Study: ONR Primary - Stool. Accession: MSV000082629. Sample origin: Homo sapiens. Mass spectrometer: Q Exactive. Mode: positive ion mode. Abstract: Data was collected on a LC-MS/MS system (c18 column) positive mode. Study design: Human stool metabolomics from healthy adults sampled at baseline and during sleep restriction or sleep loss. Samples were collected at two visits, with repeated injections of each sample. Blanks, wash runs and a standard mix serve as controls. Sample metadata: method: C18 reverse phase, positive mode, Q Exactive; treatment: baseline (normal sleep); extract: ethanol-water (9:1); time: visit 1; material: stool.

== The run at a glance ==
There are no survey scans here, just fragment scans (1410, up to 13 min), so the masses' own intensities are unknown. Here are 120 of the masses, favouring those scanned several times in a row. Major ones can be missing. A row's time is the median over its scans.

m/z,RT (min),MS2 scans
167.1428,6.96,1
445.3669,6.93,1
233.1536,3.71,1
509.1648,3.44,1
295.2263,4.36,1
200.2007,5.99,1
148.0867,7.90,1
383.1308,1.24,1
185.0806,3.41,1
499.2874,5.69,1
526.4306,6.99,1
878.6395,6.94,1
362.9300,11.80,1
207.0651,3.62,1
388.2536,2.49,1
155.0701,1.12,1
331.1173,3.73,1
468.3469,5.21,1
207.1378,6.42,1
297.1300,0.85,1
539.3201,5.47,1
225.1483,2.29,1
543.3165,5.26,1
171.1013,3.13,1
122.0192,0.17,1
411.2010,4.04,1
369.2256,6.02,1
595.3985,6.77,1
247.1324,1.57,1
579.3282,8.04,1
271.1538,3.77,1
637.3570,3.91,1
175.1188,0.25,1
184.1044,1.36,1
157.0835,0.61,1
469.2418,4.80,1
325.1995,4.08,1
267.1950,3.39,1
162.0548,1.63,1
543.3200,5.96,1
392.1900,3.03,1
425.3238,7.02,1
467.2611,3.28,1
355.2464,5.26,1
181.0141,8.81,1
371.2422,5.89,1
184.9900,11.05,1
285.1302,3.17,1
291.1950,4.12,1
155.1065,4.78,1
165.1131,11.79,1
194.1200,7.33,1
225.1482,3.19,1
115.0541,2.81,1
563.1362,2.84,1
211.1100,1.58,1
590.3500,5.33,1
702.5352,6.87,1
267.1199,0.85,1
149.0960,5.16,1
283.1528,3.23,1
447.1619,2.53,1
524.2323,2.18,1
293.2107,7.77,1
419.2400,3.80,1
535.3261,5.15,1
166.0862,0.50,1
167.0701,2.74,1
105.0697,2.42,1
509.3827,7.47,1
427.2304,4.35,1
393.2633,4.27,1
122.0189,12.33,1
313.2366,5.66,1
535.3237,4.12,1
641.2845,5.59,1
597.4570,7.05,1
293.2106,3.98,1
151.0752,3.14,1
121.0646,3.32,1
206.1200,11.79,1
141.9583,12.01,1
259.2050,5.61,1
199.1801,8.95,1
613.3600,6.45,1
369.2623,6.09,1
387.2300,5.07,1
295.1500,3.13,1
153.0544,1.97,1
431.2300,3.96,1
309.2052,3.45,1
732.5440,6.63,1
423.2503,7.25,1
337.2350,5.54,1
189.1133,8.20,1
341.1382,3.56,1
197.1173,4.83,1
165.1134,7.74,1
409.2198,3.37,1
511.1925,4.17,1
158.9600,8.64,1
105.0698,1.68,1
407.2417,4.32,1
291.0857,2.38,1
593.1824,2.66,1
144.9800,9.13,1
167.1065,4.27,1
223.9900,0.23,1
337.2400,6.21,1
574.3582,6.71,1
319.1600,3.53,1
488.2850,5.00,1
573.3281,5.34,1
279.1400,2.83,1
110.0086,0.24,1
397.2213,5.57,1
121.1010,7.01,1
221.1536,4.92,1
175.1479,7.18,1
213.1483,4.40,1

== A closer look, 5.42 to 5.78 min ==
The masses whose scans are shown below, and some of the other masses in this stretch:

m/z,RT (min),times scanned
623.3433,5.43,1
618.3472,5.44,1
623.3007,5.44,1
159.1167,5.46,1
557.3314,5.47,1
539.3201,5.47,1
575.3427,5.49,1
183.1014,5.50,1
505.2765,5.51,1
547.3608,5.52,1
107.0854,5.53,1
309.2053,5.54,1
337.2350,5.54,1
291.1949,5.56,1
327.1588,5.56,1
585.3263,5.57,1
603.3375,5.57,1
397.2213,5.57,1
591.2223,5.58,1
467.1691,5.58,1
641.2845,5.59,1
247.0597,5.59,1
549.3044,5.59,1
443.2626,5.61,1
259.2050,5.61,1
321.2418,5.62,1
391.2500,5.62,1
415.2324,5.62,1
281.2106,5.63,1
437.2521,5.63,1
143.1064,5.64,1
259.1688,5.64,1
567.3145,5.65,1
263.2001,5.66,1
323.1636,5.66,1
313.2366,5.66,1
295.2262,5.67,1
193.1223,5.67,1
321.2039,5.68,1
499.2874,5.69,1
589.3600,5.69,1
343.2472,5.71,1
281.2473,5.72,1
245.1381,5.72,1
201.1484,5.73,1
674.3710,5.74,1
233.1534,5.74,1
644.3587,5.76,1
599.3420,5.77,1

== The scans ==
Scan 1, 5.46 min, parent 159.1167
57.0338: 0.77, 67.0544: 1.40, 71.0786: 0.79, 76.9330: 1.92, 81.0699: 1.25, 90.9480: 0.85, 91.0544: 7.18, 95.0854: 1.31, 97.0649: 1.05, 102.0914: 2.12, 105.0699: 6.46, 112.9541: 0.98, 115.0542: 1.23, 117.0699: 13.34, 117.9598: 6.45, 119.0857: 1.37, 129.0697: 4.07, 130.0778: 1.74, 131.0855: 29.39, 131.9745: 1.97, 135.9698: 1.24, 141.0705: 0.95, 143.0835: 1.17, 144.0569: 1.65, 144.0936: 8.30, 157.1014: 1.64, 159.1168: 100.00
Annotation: Composition C12H15+; not identified further. Possibly formed in the source. Confidence 1.00.
Annotated peaks:
  159.1168: C12H15+ precursor
  144.0936: C11H12+•
  131.0855: C10H11+ loss of C2H4
  129.0697: C10H9+ loss of C2H6
  119.0857: C9H11+ loss of C3H4
  117.0699: C9H9+ loss of C3H6
  115.0542: C9H7+ loss of C3H8
  105.0699: C8H9+ loss of C4H6
  95.0854: C7H11+ loss of C5H4
  91.0544: C7H7+ loss of C5H8
  81.0699: C6H9+ loss of C6H6
  67.0544: C5H7+ loss of C7H8

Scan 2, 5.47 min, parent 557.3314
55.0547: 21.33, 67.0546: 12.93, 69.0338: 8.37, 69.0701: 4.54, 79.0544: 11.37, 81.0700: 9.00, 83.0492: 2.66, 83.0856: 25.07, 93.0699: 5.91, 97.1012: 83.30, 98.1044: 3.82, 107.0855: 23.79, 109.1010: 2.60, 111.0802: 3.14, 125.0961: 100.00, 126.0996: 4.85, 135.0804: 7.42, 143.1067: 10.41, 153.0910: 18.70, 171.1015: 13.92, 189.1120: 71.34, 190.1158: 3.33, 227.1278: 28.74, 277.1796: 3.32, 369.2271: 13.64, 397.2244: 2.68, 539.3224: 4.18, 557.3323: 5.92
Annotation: Composition C29H49O10+; not identified further. Confidence 0.91.
Annotated peaks:
  557.3323: C29H49O10+ precursor
  539.3224: C29H47O9+ loss of H2O
  369.2271: C20H33O6+
  227.1278: C12H19O4+
  189.1120: C9H17O4+
  171.1015: C9H15O3+
  153.0910: C9H13O2+
  143.1067: C8H15O2+
  135.0804: C9H11O+
  125.0961: C8H13O+
  107.0855: C8H11+
  97.1012: C7H13+
  93.0699: C7H9+
  83.0856: C6H11+
  81.0700: C6H9+
  79.0544: C6H7+
  69.0701: C5H9+
  69.0338: C4H5O+
  67.0546: C5H7+
  55.0547: C4H7+

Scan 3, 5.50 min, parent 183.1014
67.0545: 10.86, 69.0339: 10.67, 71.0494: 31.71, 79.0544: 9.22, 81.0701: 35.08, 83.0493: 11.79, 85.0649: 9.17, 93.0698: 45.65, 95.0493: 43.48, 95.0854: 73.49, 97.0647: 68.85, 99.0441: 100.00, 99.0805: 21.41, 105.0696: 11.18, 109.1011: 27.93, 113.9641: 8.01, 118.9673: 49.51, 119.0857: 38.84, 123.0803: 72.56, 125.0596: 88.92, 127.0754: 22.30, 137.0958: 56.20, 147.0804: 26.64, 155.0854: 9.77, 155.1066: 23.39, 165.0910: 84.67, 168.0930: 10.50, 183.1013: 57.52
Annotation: Composition C10H15O3+; not identified further. Confidence 1.00.
Annotated peaks:
  183.1013: C10H15O3+ precursor
  165.0910: C10H13O2+ loss of H2O
  155.1066: C9H15O2+ loss of CO
  147.0804: C10H11O+ loss of 2 H2O
  137.0958: C9H13O+ loss of CH2O2
  127.0754: C7H11O2+ loss of C3H4O
  125.0596: C7H9O2+ loss of C3H6O
  123.0803: C8H11O+ loss of C2H4O2
  119.0857: C9H11+ loss of CH2O2 + H2O
  109.1011: C8H13+ loss of C2H2O3
  105.0696: C8H9+ loss of C2H6O3
  99.0805: C6H11O+ loss of C4H4O2
  99.0441: C5H7O2+ loss of C5H8O
  97.0647: C6H9O+ loss of C4H6O2
  95.0854: C7H11+ loss of C3H4O3
  95.0493: C6H7O+ loss of C4H8O2
  93.0698: C7H9+ loss of C3H6O3
  85.0649: C5H9O+ loss of C5H6O2
  83.0493: C5H7O+
  81.0701: C6H9+
  79.0544: C6H7+
  71.0494: C4H7O+
  69.0339: C4H5O+
  67.0545: C5H7+

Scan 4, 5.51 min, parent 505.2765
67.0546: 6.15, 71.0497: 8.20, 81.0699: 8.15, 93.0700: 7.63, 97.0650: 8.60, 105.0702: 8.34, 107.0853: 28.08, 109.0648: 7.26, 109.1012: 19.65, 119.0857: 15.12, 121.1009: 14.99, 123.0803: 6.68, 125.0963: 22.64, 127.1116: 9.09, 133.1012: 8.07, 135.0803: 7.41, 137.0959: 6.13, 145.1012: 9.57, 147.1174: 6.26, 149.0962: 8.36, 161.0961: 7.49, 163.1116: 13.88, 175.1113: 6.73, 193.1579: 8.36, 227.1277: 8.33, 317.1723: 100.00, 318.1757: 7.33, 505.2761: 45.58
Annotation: Likely formula C26H42O8 ([M+Na]+, ion C26H42NaO8+). Confidence 0.93.
Annotated peaks:
  505.2761: C26H42NaO8+ precursor
  317.1723: C17H26NaO4+
  227.1277: C12H19O4+
  193.1579: C13H21O+
  175.1113: C12H15O+
  163.1116: C11H15O+
  161.0961: C11H13O+
  149.0962: C10H13O+
  147.1174: C11H15+
  145.1012: C11H13+
  137.0959: C9H13O+
  135.0803: C9H11O+
  133.1012: C10H13+
  127.1116: C8H15O+
  125.0963: C8H13O+
  123.0803: C8H11O+
  121.1009: C9H13+
  119.0857: C9H11+
  109.1012: C8H13+
  109.0648: C7H9O+
  107.0853: C8H11+
  105.0702: C8H9+
  97.0650: C6H9O+
  93.0700: C7H9+
  81.0699: C6H9+
  71.0497: C4H7O+
  67.0546: C5H7+

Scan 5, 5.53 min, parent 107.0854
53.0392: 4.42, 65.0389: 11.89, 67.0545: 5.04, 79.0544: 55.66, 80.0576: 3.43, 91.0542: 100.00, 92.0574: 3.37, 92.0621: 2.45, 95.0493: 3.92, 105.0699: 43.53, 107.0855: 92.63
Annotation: Composition C8H11+; not identified further. Confidence 1.00.
Annotated peaks:
  107.0855: C8H11+ precursor
  91.0542: C7H7+ loss of CH4
  79.0544: C6H7+ loss of C2H4
  67.0545: C5H7+ loss of C3H4
  65.0389: C5H5+ loss of C3H6
  53.0392: C4H5+ loss of C4H6

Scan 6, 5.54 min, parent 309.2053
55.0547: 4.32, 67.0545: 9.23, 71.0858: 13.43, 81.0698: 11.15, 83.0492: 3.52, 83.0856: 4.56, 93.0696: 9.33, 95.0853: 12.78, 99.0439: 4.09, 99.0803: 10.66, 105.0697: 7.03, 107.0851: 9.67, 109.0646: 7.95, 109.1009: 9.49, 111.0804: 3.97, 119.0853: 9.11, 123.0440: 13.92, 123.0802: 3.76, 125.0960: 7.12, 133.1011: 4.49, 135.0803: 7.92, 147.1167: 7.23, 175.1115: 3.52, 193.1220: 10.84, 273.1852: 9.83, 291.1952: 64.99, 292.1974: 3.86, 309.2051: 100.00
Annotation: Composition C18H29O4+; not identified further. Confidence 1.00.
Annotated peaks:
  309.2051: C18H29O4+ precursor
  291.1952: C18H27O3+ loss of H2O
  273.1852: C18H25O2+ loss of 2 H2O
  193.1220: C12H17O2+
  175.1115: C12H15O+
  147.1167: C11H15+
  135.0803: C9H11O+
  133.1011: C10H13+
  125.0960: C8H13O+
  123.0802: C8H11O+
  123.0440: C7H7O2+
  119.0853: C9H11+
  111.0804: C7H11O+
  109.1009: C8H13+
  109.0646: C7H9O+
  107.0851: C8H11+
  105.0697: C8H9+
  99.0803: C6H11O+
  99.0439: C5H7O2+
  95.0853: C7H11+
  93.0696: C7H9+
  83.0856: C6H11+
  83.0492: C5H7O+
  81.0698: C6H9+
  71.0858: C5H11+
  67.0545: C5H7+
  55.0547: C4H7+

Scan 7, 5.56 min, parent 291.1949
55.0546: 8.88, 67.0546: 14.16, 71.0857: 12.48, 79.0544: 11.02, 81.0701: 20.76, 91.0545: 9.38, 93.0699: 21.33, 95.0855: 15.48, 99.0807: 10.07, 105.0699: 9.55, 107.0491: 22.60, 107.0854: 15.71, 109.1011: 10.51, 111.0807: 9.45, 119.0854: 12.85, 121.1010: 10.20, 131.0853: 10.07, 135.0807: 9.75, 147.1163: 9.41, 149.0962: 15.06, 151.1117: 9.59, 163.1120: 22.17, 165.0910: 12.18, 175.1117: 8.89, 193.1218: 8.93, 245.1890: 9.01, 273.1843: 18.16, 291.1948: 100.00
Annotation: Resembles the [M+H-H2O]+ spectrum of FA 18:4;O (m/z 275.2006); the precursor differs by +O. 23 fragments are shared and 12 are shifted. That gives C18H27O3+. Probably an extra oxygen (hydroxylated or oxidized form); the site is not known. The scaffold is a hypothesis.
Annotated peaks:
  291.1948: C18H27O3+ precursor
  273.1843: C18H25O2+ loss of H2O
  245.1890: C17H25O+ loss of CH2O2
  175.1117: C12H15O+
  165.0910: C10H13O2+
  163.1120: C11H15O+
  151.1117: C10H15O+
  149.0962: C10H13O+
  147.1163: C11H15+
  135.0807: C9H11O+
  131.0853: C10H11+
  121.1010: C9H13+
  119.0854: C9H11+
  111.0807: C7H11O+
  109.1011: C8H13+
  107.0854: C8H11+
  107.0491: C7H7O+
  105.0699: C8H9+
  99.0807: C6H11O+
  95.0855: C7H11+
  93.0699: C7H9+
  91.0545: C7H7+
  81.0701: C6H9+
  79.0544: C6H7+
  67.0546: C5H7+
  55.0546: C4H7+

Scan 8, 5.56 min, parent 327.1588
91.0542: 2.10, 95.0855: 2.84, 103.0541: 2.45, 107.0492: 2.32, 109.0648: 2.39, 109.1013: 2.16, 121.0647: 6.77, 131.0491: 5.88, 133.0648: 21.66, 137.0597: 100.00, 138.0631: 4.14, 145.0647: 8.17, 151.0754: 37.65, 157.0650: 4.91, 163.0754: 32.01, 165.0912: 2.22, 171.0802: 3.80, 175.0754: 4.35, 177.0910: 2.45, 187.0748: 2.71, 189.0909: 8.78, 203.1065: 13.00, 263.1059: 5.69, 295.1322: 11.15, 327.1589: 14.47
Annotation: Composition C20H23O4+; not identified further. Confidence 1.00.
Annotated peaks:
  327.1589: C20H23O4+ precursor
  295.1322: C19H19O3+ loss of CH4O
  263.1059: C18H15O2+
  203.1065: C13H15O2+
  189.0909: C12H13O2+
  175.0754: C11H11O2+
  163.0754: C10H11O2+
  157.0650: C11H9O+
  151.0754: C9H11O2+
  145.0647: C10H9O+
  137.0597: C8H9O2+
  133.0648: C9H9O+
  131.0491: C9H7O+
  121.0647: C8H9O+

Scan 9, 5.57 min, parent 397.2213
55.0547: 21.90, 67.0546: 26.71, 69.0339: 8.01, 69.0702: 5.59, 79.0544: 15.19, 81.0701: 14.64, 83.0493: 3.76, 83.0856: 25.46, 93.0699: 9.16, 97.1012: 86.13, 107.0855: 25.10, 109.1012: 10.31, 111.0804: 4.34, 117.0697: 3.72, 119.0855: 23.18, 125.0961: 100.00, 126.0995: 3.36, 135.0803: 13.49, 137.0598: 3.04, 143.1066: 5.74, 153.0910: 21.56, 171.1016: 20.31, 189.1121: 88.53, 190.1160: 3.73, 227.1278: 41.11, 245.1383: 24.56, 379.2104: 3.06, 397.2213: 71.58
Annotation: Composition C21H33O7+; not identified further. This ion alone may not settle the call. Confidence 0.91.
Annotated peaks:
  397.2213: C21H33O7+ precursor
  245.1383: C12H21O5+
  227.1278: C12H19O4+
  189.1121: C9H17O4+
  171.1016: C9H15O3+
  153.0910: C9H13O2+
  143.1066: C8H15O2+
  135.0803: C9H11O+
  125.0961: C8H13O+
  119.0855: C9H11+
  111.0804: C7H11O+
  109.1012: C8H13+
  107.0855: C8H11+
  97.1012: C7H13+
  93.0699: C7H9+
  83.0856: C6H11+
  81.0701: C6H9+
  79.0544: C6H7+
  69.0702: C5H9+
  69.0339: C4H5O+
  67.0546: C5H7+
  55.0547: C4H7+

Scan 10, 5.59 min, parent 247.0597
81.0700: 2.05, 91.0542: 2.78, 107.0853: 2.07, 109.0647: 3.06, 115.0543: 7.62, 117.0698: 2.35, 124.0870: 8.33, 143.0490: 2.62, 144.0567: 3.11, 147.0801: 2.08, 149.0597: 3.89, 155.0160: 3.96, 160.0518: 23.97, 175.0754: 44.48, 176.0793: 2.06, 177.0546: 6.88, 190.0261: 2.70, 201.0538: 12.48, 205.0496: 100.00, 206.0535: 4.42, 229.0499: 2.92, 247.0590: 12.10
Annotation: Composition C13H11O5+; not identified further. Confidence 1.00.
Annotated peaks:
  247.0590: C13H11O5+ precursor
  205.0496: C11H9O4+ loss of C2H2O
  201.0538: C12H9O3+ loss of CH2O2
  177.0546: C10H9O3+ loss of C3H2O2
  175.0754: C11H11O2+ loss of C2O3
  160.0518: C10H8O2+•
  115.0543: C9H7+

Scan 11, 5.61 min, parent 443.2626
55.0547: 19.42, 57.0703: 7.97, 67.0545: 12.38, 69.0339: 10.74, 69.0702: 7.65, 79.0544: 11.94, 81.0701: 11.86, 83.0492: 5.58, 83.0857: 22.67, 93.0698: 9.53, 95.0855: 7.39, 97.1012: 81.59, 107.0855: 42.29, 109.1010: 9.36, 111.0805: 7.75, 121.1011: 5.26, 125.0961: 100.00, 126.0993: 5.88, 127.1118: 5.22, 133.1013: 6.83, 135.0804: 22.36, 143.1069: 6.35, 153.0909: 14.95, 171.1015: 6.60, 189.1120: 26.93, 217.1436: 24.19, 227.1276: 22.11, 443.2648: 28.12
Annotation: Best ion formula, uncertain: C23H39O8+. Confidence 0.78.
Annotated peaks:
  443.2648: C23H39O8+ precursor
  227.1276: C12H19O4+
  217.1436: C11H21O4+
  189.1120: C9H17O4+
  171.1015: C9H15O3+
  153.0909: C9H13O2+
  143.1069: C8H15O2+
  135.0804: C9H11O+
  133.1013: C10H13+
  127.1118: C8H15O+
  125.0961: C8H13O+
  121.1011: C9H13+
  111.0805: C7H11O+
  109.1010: C8H13+
  107.0855: C8H11+
  97.1012: C7H13+
  95.0855: C7H11+
  93.0698: C7H9+
  83.0857: C6H11+
  83.0492: C5H7O+
  81.0701: C6H9+
  79.0544: C6H7+
  69.0702: C5H9+
  69.0339: C4H5O+
  67.0545: C5H7+
  57.0703: C4H9+
  55.0547: C4H7+

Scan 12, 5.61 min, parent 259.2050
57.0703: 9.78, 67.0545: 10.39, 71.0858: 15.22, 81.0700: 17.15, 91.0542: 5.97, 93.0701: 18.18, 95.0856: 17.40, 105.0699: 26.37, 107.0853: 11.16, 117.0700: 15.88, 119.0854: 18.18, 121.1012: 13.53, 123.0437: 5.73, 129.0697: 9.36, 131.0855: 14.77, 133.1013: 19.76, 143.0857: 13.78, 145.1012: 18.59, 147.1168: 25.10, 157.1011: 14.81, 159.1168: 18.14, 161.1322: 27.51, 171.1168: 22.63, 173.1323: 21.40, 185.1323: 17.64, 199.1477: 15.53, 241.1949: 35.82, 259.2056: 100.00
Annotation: Composition C18H27O+; not identified further. Confidence 1.00.
Annotated peaks:
  259.2056: C18H27O+ precursor
  241.1949: C18H25+ loss of H2O
  199.1477: C15H19+ loss of C3H8O
  185.1323: C14H17+ loss of C4H10O
  173.1323: C13H17+ loss of C5H10O
  171.1168: C13H15+ loss of C5H12O
  161.1322: C12H17+ loss of C6H10O
  159.1168: C12H15+
  157.1011: C12H13+
  147.1168: C11H15+
  145.1012: C11H13+
  143.0857: C11H11+
  133.1013: C10H13+
  131.0855: C10H11+
  129.0697: C10H9+
  121.1012: C9H13+
  119.0854: C9H11+
  117.0700: C9H9+
  107.0853: C8H11+
  105.0699: C8H9+
  95.0856: C7H11+
  93.0701: C7H9+
  91.0542: C7H7+
  81.0700: C6H9+
  71.0858: C5H11+
  67.0545: C5H7+
  57.0703: C4H9+

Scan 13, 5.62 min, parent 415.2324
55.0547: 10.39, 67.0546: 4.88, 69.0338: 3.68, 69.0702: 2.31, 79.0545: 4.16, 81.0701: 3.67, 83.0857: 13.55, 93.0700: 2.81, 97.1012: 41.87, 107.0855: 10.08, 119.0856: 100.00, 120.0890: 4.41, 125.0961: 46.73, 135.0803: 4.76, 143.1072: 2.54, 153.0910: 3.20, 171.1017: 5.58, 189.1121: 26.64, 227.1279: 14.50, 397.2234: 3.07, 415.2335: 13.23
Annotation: Composition C21H35O8+; not identified further. Confidence 0.94.
Annotated peaks:
  415.2335: C21H35O8+ precursor
  227.1279: C12H19O4+
  189.1121: C9H17O4+
  171.1017: C9H15O3+
  135.0803: C9H11O+
  125.0961: C8H13O+
  119.0856: C9H11+
  107.0855: C8H11+
  97.1012: C7H13+
  83.0857: C6H11+
  79.0545: C6H7+
  67.0546: C5H7+
  55.0547: C4H7+

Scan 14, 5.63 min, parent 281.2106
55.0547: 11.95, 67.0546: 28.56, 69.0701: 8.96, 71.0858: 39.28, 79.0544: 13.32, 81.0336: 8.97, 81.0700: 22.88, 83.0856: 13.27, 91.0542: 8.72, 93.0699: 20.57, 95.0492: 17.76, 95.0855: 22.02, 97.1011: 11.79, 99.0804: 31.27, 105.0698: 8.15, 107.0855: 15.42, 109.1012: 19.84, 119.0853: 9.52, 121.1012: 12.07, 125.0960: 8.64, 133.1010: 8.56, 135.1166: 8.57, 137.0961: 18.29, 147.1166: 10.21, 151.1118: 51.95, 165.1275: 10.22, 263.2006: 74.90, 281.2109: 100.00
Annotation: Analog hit: FA 18:3;O2 | [M+H-H2O]+ | delta -12.0000 | -C. (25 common, 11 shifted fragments) Ion formula C17H29O3+. The formula is firmer than the structure.
Annotated peaks:
  281.2109: C17H29O3+ precursor
  263.2006: C17H27O2+ loss of H2O
  165.1275: C11H17O+
  151.1118: C10H15O+
  147.1166: C11H15+
  137.0961: C9H13O+
  135.1166: C10H15+
  133.1010: C10H13+
  125.0960: C8H13O+
  121.1012: C9H13+
  119.0853: C9H11+
  109.1012: C8H13+
  107.0855: C8H11+
  105.0698: C8H9+
  99.0804: C6H11O+
  97.1011: C7H13+
  95.0855: C7H11+
  95.0492: C6H7O+
  93.0699: C7H9+
  91.0542: C7H7+
  83.0856: C6H11+
  81.0700: C6H9+
  81.0336: C5H5O+
  79.0544: C6H7+
  71.0858: C5H11+
  69.0701: C5H9+
  67.0546: C5H7+
  55.0547: C4H7+

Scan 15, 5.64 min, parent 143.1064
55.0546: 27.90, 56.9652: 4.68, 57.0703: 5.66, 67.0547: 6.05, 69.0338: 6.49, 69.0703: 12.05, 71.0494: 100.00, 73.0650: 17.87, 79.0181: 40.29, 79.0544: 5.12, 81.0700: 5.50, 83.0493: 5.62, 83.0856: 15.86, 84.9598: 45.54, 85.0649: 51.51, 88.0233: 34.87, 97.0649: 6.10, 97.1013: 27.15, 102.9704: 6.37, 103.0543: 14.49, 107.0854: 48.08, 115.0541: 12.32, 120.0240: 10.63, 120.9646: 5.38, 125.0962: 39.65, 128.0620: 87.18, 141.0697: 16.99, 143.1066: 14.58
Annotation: Composition C8H15O2+; not identified further. Confidence 1.00.
Annotated peaks:
  143.1066: C8H15O2+ precursor
  125.0962: C8H13O+ loss of H2O
  107.0854: C8H11+ loss of 2 H2O
  97.1013: C7H13+ loss of CH2O2
  97.0649: C6H9O+ loss of C2H6O
  85.0649: C5H9O+ loss of C3H6O
  83.0856: C6H11+ loss of C2H4O2
  83.0493: C5H7O+ loss of C3H8O
  81.0700: C6H9+ loss of C2H6O2
  79.0544: C6H7+
  73.0650: C4H9O+ loss of C4H6O
  71.0494: C4H7O+ loss of C4H8O
  69.0703: C5H9+ loss of C3H6O2
  69.0338: C4H5O+ loss of C4H10O
  67.0547: C5H7+ loss of C3H8O2
  57.0703: C4H9+ loss of C4H6O2
  55.0546: C4H7+ loss of C4H8O2

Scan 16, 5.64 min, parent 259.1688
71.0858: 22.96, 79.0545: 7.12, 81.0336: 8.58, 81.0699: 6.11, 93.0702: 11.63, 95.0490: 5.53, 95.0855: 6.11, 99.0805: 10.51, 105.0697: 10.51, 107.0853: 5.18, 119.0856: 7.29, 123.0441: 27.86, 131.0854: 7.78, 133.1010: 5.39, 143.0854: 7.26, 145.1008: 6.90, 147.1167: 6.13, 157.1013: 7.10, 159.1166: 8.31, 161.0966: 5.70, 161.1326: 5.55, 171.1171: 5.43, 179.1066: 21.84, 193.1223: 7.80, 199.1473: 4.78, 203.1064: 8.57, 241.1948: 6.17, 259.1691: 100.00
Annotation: Composition C17H23O2+; not identified further. Confidence 0.98.
Annotated peaks:
  259.1691: C17H23O2+ precursor
  203.1064: C13H15O2+ loss of C4H8
  199.1473: C15H19+ loss of C2H4O2
  193.1223: C12H17O2+ loss of C5H6
  179.1066: C11H15O2+ loss of C6H8
  171.1171: C13H15+ loss of C4H8O2
  161.1326: C12H17+ loss of C5H6O2
  161.0966: C11H13O+ loss of C6H10O
  159.1166: C12H15+
  157.1013: C12H13+
  147.1167: C11H15+
  145.1008: C11H13+
  143.0854: C11H11+
  133.1010: C10H13+
  131.0854: C10H11+
  123.0441: C7H7O2+
  119.0856: C9H11+
  107.0853: C8H11+
  105.0697: C8H9+
  99.0805: C6H11O+
  95.0855: C7H11+
  95.0490: C6H7O+
  93.0702: C7H9+
  81.0699: C6H9+
  81.0336: C5H5O+
  79.0545: C6H7+
  71.0858: C5H11+

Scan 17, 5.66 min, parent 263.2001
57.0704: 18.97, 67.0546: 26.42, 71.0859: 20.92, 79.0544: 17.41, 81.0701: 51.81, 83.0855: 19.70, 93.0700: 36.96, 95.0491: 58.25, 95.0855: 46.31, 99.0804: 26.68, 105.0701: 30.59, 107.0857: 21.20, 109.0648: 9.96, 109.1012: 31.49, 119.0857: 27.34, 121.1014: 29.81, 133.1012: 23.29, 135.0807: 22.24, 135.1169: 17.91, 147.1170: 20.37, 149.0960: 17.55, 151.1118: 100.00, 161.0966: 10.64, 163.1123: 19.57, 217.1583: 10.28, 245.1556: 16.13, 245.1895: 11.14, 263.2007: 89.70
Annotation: Composition C17H27O2+; not identified further. Confidence 1.00.
Annotated peaks:
  263.2007: C17H27O2+ precursor
  245.1895: C17H25O+ loss of H2O
  217.1583: C15H21O+ loss of C2H6O
  163.1123: C11H15O+
  161.0966: C11H13O+
  151.1118: C10H15O+
  149.0960: C10H13O+
  147.1170: C11H15+
  135.1169: C10H15+
  135.0807: C9H11O+
  133.1012: C10H13+
  121.1014: C9H13+
  119.0857: C9H11+
  109.1012: C8H13+
  109.0648: C7H9O+
  107.0857: C8H11+
  105.0701: C8H9+
  99.0804: C6H11O+
  95.0855: C7H11+
  95.0491: C6H7O+
  93.0700: C7H9+
  83.0855: C6H11+
  81.0701: C6H9+
  79.0544: C6H7+
  71.0859: C5H11+
  67.0546: C5H7+
  57.0704: C4H9+

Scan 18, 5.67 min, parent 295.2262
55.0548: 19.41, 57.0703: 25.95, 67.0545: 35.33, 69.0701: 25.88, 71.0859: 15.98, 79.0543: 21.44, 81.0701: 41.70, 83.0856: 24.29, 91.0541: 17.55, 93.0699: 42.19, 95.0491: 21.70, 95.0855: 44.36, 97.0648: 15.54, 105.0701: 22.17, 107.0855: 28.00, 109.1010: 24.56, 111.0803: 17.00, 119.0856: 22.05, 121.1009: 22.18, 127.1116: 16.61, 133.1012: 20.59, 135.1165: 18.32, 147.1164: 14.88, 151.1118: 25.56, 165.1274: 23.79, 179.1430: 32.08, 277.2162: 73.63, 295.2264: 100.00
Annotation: Composition C18H31O3+; not identified further. Confidence 1.00.
Annotated peaks:
  295.2264: C18H31O3+ precursor
  277.2162: C18H29O2+ loss of H2O
  179.1430: C12H19O+
  165.1274: C11H17O+
  151.1118: C10H15O+
  147.1164: C11H15+
  135.1165: C10H15+
  133.1012: C10H13+
  127.1116: C8H15O+
  121.1009: C9H13+
  119.0856: C9H11+
  111.0803: C7H11O+
  109.1010: C8H13+
  107.0855: C8H11+
  105.0701: C8H9+
  97.0648: C6H9O+
  95.0855: C7H11+
  95.0491: C6H7O+
  93.0699: C7H9+
  91.0541: C7H7+
  83.0856: C6H11+
  81.0701: C6H9+
  79.0543: C6H7+
  71.0859: C5H11+
  69.0701: C5H9+
  67.0545: C5H7+
  57.0703: C4H9+
  55.0548: C4H7+

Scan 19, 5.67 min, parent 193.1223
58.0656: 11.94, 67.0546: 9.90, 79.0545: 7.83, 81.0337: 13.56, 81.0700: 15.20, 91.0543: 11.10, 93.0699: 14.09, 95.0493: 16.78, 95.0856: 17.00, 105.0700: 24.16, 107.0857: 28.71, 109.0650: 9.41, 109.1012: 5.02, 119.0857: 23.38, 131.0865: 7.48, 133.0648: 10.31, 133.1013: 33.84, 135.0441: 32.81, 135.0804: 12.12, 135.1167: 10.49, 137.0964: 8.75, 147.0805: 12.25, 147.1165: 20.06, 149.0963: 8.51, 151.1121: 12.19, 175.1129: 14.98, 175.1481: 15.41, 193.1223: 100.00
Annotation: Composition C12H17O2+; not identified further. Confidence 1.00.
Annotated peaks:
  193.1223: C12H17O2+ precursor
  151.1121: C10H15O+ loss of C2H2O
  149.0963: C10H13O+ loss of C2H4O
  147.1165: C11H15+ loss of CH2O2
  147.0805: C10H11O+ loss of C2H6O
  137.0964: C9H13O+ loss of C3H4O
  135.1167: C10H15+ loss of C2H2O2
  135.0804: C9H11O+ loss of C3H6O
  135.0441: C8H7O2+ loss of C4H10
  133.1013: C10H13+ loss of C2H4O2
  133.0648: C9H9O+ loss of C3H8O
  131.0865: C10H11+ loss of C2H6O2
  119.0857: C9H11+ loss of C3H6O2
  109.1012: C8H13+ loss of C4H4O2
  109.0650: C7H9O+ loss of C5H8O
  107.0857: C8H11+ loss of C4H6O2
  105.0700: C8H9+ loss of C4H8O2
  95.0856: C7H11+ loss of C5H6O2
  95.0493: C6H7O+ loss of C6H10O
  93.0699: C7H9+
  91.0543: C7H7+
  81.0700: C6H9+
  81.0337: C5H5O+
  79.0545: C6H7+
  67.0546: C5H7+

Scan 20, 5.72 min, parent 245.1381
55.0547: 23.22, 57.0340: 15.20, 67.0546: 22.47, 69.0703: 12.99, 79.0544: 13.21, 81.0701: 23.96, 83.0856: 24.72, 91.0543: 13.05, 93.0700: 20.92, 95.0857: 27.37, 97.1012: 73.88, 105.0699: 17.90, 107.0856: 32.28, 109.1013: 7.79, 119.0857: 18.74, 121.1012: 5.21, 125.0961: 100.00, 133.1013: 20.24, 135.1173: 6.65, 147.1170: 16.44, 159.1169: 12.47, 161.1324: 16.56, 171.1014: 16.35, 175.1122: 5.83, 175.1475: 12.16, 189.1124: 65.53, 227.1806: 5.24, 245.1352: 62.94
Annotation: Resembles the [M+H]+ spectrum of Diethyl 2-methyl-3-oxosuccinate (CCOC(=O)C(=O)C(C)C(=O)OCC, m/z 203.0914); the precursor differs by +C3H6. 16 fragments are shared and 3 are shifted. So [M+H]+ of C12H20O5. The scaffold is a hypothesis.
Annotated peaks:
  189.1124: C9H17O4+ loss of C3H4O
  171.1014: C9H15O3+ loss of C3H6O2
  135.1173: C10H15+
  125.0961: C8H13O+
  121.1012: C9H13+
  109.1013: C8H13+
  107.0856: C8H11+
  97.1012: C7H13+
  93.0700: C7H9+
  83.0856: C6H11+
  81.0701: C6H9+
  79.0544: C6H7+
  69.0703: C5H9+
  67.0546: C5H7+
  57.0340: C3H5O+
  55.0547: C4H7+

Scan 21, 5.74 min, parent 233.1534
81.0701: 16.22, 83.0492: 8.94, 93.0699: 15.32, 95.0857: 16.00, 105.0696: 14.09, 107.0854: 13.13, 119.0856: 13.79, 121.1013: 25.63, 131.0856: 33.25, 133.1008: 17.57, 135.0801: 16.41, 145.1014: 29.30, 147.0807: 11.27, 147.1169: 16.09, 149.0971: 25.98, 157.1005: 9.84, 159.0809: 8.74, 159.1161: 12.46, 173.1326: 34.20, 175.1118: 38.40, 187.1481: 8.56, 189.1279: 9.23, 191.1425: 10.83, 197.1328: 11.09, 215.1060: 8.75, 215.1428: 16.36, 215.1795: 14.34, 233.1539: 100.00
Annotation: Composition C15H21O2+; not identified further. Confidence 1.00.
Annotated peaks:
  233.1539: C15H21O2+ precursor
  215.1428: C15H19O+ loss of H2O
  197.1328: C15H17+ loss of 2 H2O
  191.1425: C13H19O+ loss of C2H2O
  189.1279: C13H17O+ loss of C2H4O
  187.1481: C14H19+ loss of CH2O2
  175.1118: C12H15O+ loss of C3H6O
  173.1326: C13H17+ loss of C2H4O2
  159.1161: C12H15+ loss of C3H6O2
  159.0809: C11H11O+ loss of C4H10O
  157.1005: C12H13+ loss of C3H8O2
  149.0971: C10H13O+ loss of C5H8O
  147.1169: C11H15+ loss of C4H6O2
  147.0807: C10H11O+ loss of C5H10O
  145.1014: C11H13+ loss of C4H8O2
  135.0801: C9H11O+ loss of C6H10O
  133.1008: C10H13+
  131.0856: C10H11+
  121.1013: C9H13+
  119.0856: C9H11+
  107.0854: C8H11+
  105.0696: C8H9+
  95.0857: C7H11+
  93.0699: C7H9+
  83.0492: C5H7O+
  81.0701: C6H9+

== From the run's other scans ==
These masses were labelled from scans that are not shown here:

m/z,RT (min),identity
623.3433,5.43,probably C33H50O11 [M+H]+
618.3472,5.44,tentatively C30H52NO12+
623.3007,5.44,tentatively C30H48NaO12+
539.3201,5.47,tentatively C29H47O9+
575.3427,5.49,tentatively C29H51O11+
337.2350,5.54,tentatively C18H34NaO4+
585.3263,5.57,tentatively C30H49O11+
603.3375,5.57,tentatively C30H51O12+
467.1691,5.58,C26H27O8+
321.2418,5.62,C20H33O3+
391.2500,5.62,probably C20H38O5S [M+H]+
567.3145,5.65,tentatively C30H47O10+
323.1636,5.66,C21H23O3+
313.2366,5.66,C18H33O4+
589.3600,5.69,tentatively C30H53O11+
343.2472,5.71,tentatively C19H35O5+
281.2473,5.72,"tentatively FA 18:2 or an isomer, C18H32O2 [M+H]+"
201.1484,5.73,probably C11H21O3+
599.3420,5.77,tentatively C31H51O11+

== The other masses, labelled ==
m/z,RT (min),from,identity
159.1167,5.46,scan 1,C12H15+
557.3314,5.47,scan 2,C29H49O10+
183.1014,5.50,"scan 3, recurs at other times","C10H15O3+ (perhaps background, or a peak's tail)"
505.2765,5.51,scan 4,probably C26H42O8 [M+Na]+
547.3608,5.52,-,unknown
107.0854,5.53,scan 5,C8H11+
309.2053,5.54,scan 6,C18H29O4+
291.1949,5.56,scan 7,C18H27O3+
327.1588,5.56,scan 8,C20H23O4+
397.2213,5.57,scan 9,probably C21H33O7+
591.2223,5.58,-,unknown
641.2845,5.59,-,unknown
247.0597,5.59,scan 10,C13H11O5+
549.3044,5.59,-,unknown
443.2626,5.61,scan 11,tentatively C23H39O8+
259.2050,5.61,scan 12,C18H27O+
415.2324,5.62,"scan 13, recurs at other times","C21H35O8+ (perhaps background, or a peak's tail)"
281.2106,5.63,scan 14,C17H29O3+
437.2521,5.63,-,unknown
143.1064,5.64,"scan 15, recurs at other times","C8H15O2+ (perhaps background, or a peak's tail)"
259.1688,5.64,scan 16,C17H23O2+
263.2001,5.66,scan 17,C17H27O2+
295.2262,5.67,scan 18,C18H31O3+
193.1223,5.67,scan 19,C12H17O2+
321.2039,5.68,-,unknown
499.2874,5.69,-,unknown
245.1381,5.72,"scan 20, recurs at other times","probably C12H20O5 [M+H]+ (perhaps background, or a peak's tail)"
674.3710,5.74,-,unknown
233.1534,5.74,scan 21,C15H21O2+
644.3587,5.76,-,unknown